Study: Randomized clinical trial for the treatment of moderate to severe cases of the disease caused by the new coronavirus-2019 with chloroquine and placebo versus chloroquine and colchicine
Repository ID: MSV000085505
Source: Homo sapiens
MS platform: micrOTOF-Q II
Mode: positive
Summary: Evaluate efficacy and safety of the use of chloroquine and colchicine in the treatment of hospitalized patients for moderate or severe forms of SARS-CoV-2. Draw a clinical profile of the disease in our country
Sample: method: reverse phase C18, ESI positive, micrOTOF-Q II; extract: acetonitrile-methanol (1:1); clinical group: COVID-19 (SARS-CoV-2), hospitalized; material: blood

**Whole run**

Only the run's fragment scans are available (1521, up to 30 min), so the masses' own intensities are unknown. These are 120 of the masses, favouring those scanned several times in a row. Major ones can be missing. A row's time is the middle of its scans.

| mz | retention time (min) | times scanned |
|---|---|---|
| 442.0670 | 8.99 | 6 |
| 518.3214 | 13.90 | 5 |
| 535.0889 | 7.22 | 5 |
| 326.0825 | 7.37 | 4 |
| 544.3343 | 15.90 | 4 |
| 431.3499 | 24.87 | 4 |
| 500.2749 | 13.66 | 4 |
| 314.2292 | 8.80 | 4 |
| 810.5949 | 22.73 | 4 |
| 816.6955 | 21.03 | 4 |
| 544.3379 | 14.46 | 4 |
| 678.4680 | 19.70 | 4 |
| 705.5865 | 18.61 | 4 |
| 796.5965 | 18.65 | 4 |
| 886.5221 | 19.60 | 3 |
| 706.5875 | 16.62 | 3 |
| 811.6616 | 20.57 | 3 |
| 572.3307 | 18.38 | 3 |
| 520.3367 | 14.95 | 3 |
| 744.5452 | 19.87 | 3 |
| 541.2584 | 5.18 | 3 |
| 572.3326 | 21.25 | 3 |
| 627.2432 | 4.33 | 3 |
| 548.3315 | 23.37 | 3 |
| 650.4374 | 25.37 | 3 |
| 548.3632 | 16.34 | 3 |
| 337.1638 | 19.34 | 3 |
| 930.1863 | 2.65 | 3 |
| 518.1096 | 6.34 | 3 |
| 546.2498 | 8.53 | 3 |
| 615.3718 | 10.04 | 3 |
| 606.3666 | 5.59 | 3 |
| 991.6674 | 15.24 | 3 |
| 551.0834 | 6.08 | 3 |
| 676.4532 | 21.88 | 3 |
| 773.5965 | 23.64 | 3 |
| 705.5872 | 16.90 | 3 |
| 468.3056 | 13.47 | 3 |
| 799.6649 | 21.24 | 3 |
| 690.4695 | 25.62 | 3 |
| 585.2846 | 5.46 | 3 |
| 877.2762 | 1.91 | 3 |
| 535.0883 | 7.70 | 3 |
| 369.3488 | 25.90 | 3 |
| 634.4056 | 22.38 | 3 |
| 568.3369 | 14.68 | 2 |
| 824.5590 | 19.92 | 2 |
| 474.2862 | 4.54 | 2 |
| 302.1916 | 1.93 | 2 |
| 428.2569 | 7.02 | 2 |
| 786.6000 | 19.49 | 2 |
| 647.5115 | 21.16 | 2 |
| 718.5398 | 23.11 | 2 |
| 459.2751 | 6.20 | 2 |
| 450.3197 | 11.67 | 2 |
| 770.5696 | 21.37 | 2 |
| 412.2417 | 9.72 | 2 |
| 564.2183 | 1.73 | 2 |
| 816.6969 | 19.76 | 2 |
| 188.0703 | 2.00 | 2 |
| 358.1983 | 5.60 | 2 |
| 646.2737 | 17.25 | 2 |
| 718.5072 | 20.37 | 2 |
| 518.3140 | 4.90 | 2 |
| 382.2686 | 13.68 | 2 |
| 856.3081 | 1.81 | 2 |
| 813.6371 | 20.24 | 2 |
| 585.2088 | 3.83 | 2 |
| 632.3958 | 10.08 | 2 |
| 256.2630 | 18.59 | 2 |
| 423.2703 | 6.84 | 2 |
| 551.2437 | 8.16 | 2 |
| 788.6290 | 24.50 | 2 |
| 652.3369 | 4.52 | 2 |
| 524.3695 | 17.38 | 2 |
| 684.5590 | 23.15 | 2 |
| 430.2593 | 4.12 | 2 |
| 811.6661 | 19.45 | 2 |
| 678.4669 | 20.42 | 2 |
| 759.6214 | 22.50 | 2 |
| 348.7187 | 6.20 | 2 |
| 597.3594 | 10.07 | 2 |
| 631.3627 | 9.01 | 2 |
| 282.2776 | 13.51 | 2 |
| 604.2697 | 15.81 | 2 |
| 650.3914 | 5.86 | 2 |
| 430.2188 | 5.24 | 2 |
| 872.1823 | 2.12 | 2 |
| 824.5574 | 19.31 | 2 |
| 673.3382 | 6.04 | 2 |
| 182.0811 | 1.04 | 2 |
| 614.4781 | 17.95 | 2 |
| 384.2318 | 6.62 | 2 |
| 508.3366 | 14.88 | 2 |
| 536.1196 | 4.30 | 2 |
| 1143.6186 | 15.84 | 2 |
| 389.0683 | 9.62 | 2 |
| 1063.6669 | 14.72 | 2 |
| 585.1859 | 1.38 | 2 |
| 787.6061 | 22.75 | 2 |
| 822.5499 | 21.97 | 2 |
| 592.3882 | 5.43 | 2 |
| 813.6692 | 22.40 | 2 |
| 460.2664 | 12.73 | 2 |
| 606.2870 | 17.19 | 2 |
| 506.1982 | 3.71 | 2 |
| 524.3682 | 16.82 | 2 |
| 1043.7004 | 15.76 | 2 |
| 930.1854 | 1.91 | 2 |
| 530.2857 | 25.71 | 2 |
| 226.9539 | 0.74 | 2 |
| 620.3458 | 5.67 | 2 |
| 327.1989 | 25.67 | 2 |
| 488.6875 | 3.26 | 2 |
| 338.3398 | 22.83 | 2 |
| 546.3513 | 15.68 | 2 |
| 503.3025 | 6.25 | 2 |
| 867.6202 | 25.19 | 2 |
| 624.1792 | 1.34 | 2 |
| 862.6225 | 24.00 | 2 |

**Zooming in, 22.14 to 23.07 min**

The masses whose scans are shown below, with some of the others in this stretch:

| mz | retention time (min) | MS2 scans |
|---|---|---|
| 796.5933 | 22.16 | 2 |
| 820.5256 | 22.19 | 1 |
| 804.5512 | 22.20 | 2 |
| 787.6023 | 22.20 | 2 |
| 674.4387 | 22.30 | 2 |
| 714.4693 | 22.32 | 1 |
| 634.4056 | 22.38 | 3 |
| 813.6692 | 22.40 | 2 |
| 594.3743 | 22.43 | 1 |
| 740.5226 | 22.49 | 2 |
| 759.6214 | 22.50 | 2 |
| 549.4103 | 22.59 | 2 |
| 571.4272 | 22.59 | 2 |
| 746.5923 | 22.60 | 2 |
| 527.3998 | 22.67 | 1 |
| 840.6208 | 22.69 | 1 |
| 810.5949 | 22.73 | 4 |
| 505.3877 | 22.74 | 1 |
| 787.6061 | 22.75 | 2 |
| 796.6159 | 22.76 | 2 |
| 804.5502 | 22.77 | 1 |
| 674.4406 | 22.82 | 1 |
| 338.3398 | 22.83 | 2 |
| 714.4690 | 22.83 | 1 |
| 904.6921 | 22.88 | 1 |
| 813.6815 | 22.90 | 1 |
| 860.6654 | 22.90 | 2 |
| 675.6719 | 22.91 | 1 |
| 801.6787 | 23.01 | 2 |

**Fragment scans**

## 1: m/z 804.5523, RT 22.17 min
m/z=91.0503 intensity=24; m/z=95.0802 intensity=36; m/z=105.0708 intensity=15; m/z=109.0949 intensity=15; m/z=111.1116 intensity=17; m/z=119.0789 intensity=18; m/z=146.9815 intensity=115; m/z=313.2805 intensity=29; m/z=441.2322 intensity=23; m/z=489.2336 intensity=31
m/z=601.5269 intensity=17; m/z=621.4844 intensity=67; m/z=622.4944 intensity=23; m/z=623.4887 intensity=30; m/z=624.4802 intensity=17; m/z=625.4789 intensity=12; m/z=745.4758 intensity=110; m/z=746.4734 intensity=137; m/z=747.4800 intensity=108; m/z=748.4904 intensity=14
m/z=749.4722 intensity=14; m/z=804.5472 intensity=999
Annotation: Best ion formula, uncertain: C44H80NNaO8P+.
Assigned peaks: 105.0708 C8H9+ | 146.9815 C2H5NaO4P+ | 489.2336 C25H39NaO6P+ | 745.4758 C41H71NaO8P+ | 746.4734 C40H70NNaO8P+ | 748.4904 C40H72NNaO8P+ | 804.5472 precursor

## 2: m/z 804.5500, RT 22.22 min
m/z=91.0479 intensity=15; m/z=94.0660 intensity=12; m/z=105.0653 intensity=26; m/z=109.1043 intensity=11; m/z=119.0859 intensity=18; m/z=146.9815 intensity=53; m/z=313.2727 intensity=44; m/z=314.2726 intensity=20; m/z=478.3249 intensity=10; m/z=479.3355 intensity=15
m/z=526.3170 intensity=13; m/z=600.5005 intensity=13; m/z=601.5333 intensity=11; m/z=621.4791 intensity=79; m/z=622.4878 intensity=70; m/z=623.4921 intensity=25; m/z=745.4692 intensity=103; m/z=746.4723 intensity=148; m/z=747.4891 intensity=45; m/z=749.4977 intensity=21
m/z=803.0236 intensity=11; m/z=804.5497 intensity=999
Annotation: Ion C44H80NNaO8P+, likely [M+Na]+ of C44H80NO8P; structure open.
Assigned peaks: 94.0660 C6H8N+ | 119.0859 C9H11+ | 146.9815 C2H5NaO4P+ | 313.2727 C19H37O3+ | 745.4692 C41H71NaO8P+ | 746.4723 C40H70NNaO8P+ | 747.4891 C41H73NaO8P+ | 804.5497 precursor

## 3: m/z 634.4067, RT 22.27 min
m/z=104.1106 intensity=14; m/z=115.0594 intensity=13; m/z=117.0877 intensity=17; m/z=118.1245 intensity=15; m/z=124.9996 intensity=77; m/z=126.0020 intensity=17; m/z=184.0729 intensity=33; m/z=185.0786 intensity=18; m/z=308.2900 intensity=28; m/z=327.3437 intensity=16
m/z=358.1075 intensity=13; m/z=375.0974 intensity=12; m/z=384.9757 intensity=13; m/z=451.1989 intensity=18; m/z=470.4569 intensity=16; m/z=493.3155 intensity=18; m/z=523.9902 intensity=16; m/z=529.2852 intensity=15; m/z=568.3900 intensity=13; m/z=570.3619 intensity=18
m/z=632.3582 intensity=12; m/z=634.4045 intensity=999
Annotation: A weak lead: PS 26:0, C32H62NO10P, [M+H-H2O]+.

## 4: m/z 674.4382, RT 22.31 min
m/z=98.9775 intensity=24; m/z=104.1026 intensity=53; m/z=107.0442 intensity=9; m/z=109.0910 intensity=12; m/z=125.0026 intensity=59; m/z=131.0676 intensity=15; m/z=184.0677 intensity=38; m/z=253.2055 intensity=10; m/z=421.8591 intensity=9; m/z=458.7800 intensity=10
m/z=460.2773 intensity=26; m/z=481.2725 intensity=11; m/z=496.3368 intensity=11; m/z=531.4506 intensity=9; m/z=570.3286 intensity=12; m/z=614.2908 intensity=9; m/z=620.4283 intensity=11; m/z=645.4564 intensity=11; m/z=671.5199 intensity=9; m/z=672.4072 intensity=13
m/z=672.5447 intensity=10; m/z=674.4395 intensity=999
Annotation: A weak lead: PS 29:1, C35H66NO10P, [M+H-H2O]+.

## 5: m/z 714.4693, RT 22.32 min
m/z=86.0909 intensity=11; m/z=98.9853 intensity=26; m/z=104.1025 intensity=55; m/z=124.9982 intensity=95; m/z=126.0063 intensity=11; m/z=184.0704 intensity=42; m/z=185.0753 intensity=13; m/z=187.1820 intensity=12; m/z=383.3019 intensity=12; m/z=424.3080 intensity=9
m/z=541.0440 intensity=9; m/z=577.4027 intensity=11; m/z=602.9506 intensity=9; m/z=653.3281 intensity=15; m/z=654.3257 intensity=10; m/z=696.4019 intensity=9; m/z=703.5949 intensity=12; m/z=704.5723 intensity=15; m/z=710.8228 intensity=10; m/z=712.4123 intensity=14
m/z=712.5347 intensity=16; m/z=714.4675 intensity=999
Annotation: Ion C38H69NO9P+, likely [M]+ of C38H69NO9P; structure open.

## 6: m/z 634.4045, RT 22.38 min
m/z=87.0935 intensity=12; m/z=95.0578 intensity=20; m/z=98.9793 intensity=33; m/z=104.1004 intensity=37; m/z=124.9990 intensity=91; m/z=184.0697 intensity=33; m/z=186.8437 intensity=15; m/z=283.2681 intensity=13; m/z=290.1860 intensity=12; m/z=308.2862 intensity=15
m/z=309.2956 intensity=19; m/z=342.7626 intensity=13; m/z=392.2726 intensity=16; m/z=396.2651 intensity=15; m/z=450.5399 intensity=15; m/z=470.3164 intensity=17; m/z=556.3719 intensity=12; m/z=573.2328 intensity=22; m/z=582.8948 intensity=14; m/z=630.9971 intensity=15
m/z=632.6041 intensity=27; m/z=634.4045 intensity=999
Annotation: Best ion formula, uncertain: C32H61NO9P+. This scan alone may not settle the call.

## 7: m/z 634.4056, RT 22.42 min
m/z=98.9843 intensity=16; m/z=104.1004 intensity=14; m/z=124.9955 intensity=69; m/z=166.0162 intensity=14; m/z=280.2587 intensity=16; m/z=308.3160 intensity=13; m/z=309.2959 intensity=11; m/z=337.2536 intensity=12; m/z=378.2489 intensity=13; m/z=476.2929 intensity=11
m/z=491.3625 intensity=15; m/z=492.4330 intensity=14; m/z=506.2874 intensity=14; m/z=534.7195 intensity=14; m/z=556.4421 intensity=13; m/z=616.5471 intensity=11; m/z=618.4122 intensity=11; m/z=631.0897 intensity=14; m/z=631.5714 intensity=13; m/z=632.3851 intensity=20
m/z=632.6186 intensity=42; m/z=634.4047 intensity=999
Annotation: Best ion formula, uncertain: C32H61NO9P+. This scan alone may not settle the call.

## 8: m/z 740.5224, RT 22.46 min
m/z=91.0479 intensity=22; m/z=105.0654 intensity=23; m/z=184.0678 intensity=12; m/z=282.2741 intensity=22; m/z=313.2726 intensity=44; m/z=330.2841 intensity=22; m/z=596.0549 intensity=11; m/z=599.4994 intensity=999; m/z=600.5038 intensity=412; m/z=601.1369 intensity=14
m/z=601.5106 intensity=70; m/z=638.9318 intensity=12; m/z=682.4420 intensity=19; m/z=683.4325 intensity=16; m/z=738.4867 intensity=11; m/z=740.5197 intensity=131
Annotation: PE 36:4, C41H74NO8P, [M+H]+; phosphatidylethanolamine by its class-specific fragments. Only the total of carbons and double bonds is known.
Assigned peaks: 313.2726 C19H37O3+ | 599.4994 C39H67O4+ | 740.5197 precursor

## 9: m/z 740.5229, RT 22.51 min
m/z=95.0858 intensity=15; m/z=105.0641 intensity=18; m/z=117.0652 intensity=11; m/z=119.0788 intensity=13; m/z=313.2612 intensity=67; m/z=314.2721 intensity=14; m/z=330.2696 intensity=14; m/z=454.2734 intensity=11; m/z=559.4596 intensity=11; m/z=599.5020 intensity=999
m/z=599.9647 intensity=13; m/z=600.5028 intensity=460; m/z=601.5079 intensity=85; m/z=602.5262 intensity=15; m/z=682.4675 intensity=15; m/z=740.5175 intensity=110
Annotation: Level 3: PE 36:4 | C41H74NO8P | [M+H]+.
Assigned peaks: 599.5020 C39H67O4+ | 740.5175 precursor

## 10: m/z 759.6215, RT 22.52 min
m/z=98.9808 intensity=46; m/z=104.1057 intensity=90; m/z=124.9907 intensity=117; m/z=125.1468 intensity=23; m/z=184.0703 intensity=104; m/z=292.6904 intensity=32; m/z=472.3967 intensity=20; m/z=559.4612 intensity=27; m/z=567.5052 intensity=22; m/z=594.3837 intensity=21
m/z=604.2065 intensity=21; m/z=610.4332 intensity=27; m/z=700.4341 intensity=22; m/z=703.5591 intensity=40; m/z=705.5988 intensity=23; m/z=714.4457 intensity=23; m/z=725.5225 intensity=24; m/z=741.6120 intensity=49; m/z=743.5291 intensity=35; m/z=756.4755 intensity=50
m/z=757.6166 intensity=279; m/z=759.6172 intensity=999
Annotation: Precursor loses H2O to 741.6120, C4H8 to 703.5591. By mass alone: 104.1057 C5H14NO+. Commonly read as 104.1057 (choline), though other structures fit.

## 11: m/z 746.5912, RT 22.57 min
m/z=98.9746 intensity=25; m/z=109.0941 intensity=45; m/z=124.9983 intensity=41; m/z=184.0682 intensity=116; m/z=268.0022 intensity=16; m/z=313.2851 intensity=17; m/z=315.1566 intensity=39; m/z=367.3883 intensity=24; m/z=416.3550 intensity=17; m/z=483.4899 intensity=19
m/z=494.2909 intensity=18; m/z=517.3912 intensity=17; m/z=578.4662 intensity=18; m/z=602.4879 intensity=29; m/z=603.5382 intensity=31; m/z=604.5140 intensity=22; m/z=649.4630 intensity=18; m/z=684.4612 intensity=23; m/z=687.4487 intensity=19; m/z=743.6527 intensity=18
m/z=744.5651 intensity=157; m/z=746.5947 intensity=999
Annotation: Best ion formula, uncertain: C45H80NO7+.

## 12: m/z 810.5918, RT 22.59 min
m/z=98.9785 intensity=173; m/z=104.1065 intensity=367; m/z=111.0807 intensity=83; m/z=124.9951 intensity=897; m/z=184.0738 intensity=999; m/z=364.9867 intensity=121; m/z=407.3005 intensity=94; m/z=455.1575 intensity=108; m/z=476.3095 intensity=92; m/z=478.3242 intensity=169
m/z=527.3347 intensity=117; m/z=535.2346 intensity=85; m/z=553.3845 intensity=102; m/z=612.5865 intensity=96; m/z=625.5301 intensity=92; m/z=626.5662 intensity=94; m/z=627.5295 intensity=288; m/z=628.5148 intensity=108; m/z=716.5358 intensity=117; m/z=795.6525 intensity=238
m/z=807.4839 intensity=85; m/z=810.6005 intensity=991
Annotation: Ion C46H85NO8P+, likely [M+H]+ of C46H84NO8P; structure open. Likely class: Glycerophospholipids.
Assigned peaks: 104.1065 C5H14NO+ | 111.0807 C7H11O+ | 476.3095 C24H47NO6P+ | 478.3242 C24H49NO6P+ | 553.3845 C28H58O8P+ | 716.5358 C43H75NO5P+ | 810.6005 precursor

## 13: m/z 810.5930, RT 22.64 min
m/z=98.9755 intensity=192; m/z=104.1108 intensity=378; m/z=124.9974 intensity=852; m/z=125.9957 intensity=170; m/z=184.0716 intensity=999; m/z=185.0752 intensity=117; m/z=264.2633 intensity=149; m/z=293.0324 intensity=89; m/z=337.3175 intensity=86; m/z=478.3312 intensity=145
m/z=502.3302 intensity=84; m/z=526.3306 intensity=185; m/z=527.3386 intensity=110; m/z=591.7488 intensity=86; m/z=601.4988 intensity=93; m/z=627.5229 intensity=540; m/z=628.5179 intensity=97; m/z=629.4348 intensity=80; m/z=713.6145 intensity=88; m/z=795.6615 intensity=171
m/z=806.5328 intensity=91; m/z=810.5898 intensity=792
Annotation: Fragments are those of a phosphatidylcholine. Mass fits PC 38:4, C46H84NO8P, as [M+H]+.
Assigned peaks: 125.9957 CH5NO4P+ | 184.0716 C5H15NO4P+ | 502.3302 C26H49NO6P+ | 810.5898 precursor

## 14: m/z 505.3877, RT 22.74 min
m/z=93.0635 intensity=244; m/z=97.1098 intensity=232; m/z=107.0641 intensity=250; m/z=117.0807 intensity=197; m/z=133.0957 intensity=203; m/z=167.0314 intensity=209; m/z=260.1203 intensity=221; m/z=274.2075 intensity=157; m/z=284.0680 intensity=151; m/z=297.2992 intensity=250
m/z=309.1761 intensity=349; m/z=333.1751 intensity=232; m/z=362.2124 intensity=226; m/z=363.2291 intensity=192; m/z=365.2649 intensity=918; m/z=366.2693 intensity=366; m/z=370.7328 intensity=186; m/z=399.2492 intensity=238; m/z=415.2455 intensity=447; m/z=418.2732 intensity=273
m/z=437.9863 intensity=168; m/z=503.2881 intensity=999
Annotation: Best ion formula, uncertain: C31H53O5+. Some main peaks are unassigned, so the spectrum may be mixed.

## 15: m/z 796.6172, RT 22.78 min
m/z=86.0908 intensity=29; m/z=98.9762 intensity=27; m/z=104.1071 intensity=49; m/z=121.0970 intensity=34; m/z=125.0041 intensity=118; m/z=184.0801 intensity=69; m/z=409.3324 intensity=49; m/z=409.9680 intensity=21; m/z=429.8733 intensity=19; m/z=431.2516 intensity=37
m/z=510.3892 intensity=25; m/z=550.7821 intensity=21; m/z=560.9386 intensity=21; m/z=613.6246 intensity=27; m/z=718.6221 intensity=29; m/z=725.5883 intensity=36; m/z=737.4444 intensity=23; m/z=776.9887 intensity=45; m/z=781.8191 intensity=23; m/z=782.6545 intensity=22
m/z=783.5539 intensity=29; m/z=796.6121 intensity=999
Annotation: Best ion formula, uncertain: C46H87NO7P+.

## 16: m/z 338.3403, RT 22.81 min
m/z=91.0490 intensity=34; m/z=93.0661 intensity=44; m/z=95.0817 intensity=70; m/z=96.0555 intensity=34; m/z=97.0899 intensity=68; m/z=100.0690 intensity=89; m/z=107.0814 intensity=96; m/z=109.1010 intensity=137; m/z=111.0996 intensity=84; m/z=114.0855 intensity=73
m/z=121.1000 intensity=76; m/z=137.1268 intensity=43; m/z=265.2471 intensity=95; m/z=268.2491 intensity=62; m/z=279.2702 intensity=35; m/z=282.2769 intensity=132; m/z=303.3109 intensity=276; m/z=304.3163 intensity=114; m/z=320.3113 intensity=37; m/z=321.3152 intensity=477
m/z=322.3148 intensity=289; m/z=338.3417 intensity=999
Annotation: Best ion formula, uncertain: C22H44NO+.

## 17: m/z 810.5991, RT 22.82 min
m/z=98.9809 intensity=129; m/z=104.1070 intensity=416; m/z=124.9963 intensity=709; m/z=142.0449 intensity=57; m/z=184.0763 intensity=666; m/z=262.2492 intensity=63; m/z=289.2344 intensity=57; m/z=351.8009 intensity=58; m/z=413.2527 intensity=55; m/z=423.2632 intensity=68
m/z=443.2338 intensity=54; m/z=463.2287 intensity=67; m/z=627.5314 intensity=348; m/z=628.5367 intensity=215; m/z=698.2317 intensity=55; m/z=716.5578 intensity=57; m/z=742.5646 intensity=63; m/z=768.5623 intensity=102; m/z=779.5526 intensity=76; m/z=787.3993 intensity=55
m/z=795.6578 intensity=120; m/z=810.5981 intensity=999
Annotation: Best ion formula, uncertain: C46H85NO8P+.
Assigned peaks: 104.1070 C5H14NO+ | 184.0763 C12H10NO+ | 289.2344 C16H33O4+ | 627.5314 C41H71O4+ | 716.5578 C40H79NO7P+ | 779.5526 C45H80O8P+ | 810.5981 precursor

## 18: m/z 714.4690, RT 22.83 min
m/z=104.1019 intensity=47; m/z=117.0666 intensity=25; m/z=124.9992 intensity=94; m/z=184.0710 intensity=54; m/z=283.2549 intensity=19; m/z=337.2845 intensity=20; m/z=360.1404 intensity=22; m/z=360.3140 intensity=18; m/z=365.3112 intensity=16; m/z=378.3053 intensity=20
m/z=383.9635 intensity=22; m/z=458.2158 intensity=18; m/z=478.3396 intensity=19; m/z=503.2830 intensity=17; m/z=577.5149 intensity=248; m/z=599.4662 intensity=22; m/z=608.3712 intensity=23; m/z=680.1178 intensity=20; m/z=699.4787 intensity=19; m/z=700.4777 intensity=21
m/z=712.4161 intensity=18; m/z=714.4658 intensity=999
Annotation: A weak lead: PS 32:2, C38H70NO10P, [M+H-H2O]+.
Assigned peaks: 124.9992 C2H6O4P+ | 184.0710 C5H15NO4P+ | 577.5149 C37H69O4+ | 714.4658 precursor

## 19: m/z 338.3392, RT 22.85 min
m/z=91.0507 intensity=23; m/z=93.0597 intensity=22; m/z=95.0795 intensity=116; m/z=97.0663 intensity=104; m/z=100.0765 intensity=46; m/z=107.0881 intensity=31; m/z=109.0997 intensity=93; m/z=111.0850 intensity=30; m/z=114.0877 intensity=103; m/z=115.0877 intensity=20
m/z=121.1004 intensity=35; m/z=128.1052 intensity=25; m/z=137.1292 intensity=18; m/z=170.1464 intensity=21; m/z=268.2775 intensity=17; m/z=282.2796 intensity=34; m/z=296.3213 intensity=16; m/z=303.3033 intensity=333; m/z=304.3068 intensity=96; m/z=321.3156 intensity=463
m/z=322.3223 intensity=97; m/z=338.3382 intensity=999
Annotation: Best ion formula, uncertain: C22H44NO+.
Assigned peaks: 100.0765 C5H10NO+ | 109.0997 C8H13+ | 121.1004 C9H13+ | 128.1052 C7H14NO+ | 282.2796 C18H36NO+ | 303.3033 C22H39+ | 321.3156 C22H41O+ | 338.3382 precursor

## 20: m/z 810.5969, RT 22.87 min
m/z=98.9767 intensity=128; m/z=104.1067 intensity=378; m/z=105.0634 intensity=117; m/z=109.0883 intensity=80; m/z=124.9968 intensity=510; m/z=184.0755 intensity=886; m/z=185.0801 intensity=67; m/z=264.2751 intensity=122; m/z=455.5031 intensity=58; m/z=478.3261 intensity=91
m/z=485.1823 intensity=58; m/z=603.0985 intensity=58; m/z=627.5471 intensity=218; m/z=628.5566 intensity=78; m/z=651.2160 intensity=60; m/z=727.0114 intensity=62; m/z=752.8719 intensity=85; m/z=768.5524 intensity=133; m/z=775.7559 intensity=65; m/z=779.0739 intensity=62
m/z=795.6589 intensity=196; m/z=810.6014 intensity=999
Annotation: Ion C46H85NO8P+, likely [M+H]+ of C46H84NO8P; structure open.
Assigned peaks: 104.1067 C5H14NO+ | 184.0755 C12H10NO+ | 478.3261 C24H49NO6P+ | 768.5524 C43H79NO8P+ | 810.6014 precursor

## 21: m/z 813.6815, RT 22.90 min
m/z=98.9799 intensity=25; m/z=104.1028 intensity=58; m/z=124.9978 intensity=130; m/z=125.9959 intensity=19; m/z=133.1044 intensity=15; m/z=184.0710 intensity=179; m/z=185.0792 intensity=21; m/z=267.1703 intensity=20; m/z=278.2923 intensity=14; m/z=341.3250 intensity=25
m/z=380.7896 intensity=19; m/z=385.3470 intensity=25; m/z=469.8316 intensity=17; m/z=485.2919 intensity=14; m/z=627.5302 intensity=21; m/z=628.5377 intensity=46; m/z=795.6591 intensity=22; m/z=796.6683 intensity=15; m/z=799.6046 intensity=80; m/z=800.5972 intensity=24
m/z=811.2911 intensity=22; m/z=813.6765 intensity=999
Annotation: Lipid: SM 42:2;O2 (C47H93N2O6P, [M+H]+).
Assigned peaks: 125.9959 CH5NO4P+ | 184.0710 C5H15NO4P+ | 385.3470 C27H45O+ | 628.5377 C37H75NO4P+ | 813.6765 precursor

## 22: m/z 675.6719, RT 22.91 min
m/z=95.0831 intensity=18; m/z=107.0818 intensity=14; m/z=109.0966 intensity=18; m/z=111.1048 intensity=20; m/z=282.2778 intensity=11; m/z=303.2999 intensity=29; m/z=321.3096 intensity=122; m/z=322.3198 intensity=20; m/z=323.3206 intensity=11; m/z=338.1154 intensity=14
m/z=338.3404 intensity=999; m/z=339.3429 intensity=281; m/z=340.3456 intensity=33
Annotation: The ion is C44H87N2O2+.
Assigned peaks: 338.3404 C22H44NO+

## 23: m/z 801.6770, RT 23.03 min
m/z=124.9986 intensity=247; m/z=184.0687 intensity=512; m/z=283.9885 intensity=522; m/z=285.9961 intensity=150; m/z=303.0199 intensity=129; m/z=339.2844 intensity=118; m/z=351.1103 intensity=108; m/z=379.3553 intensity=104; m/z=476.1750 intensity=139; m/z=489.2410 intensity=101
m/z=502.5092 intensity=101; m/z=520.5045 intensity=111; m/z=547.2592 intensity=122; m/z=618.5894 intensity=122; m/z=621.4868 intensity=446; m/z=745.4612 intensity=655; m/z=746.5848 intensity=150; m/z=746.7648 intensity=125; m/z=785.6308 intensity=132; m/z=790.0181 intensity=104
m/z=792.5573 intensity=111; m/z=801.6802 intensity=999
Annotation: Best ion formula, uncertain: C46H94N2O6P+.

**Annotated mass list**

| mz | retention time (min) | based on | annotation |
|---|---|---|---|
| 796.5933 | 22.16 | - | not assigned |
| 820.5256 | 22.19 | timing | probably [M+K]+ of the molecule that gives 804.5512 (C44H80NO8P) |
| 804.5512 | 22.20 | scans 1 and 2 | probably C44H80NO8P [M+Na]+ |
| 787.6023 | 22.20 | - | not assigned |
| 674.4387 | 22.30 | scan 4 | tentatively PS 29:1, C35H66NO10P [M+H-H2O]+ |
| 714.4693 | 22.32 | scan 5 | probably C38H69NO9P [M]+ |
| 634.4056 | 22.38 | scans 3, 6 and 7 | tentatively PS 26:0, C32H62NO10P [M+H-H2O]+ |
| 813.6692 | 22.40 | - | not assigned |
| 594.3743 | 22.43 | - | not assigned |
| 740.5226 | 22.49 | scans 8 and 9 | PE 36:4, C41H74NO8P [M+H]+ |
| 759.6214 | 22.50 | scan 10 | not assigned |
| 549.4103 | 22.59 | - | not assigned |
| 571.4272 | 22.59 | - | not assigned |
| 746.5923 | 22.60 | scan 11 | tentatively C45H80NO7+ |
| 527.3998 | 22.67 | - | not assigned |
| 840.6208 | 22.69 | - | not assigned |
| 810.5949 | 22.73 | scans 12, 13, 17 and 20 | PC 38:4, C46H84NO8P [M+H]+ |
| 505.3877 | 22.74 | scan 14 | tentatively C31H53O5+ (the spectrum may be mixed) |
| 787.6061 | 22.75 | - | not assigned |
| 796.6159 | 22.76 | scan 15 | tentatively C46H87NO7P+ |
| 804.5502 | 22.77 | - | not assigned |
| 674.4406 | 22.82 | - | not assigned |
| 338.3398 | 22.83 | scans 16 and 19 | tentatively C22H44NO+ |
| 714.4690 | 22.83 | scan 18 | tentatively PS 32:2, C38H70NO10P [M+H-H2O]+ |
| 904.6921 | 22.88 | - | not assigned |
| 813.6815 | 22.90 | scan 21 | SM 42:2;O2, C47H93N2O6P [M+H]+ |
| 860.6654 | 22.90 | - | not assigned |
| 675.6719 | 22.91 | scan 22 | C44H87N2O2+ |
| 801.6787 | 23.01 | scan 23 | tentatively C46H94N2O6P+ |

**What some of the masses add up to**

- At 22.20 min, 2 masses probably come from one molecule, C44H80NO8P: 804.5512 [M+Na]+ and 820.5256 [M+K]+.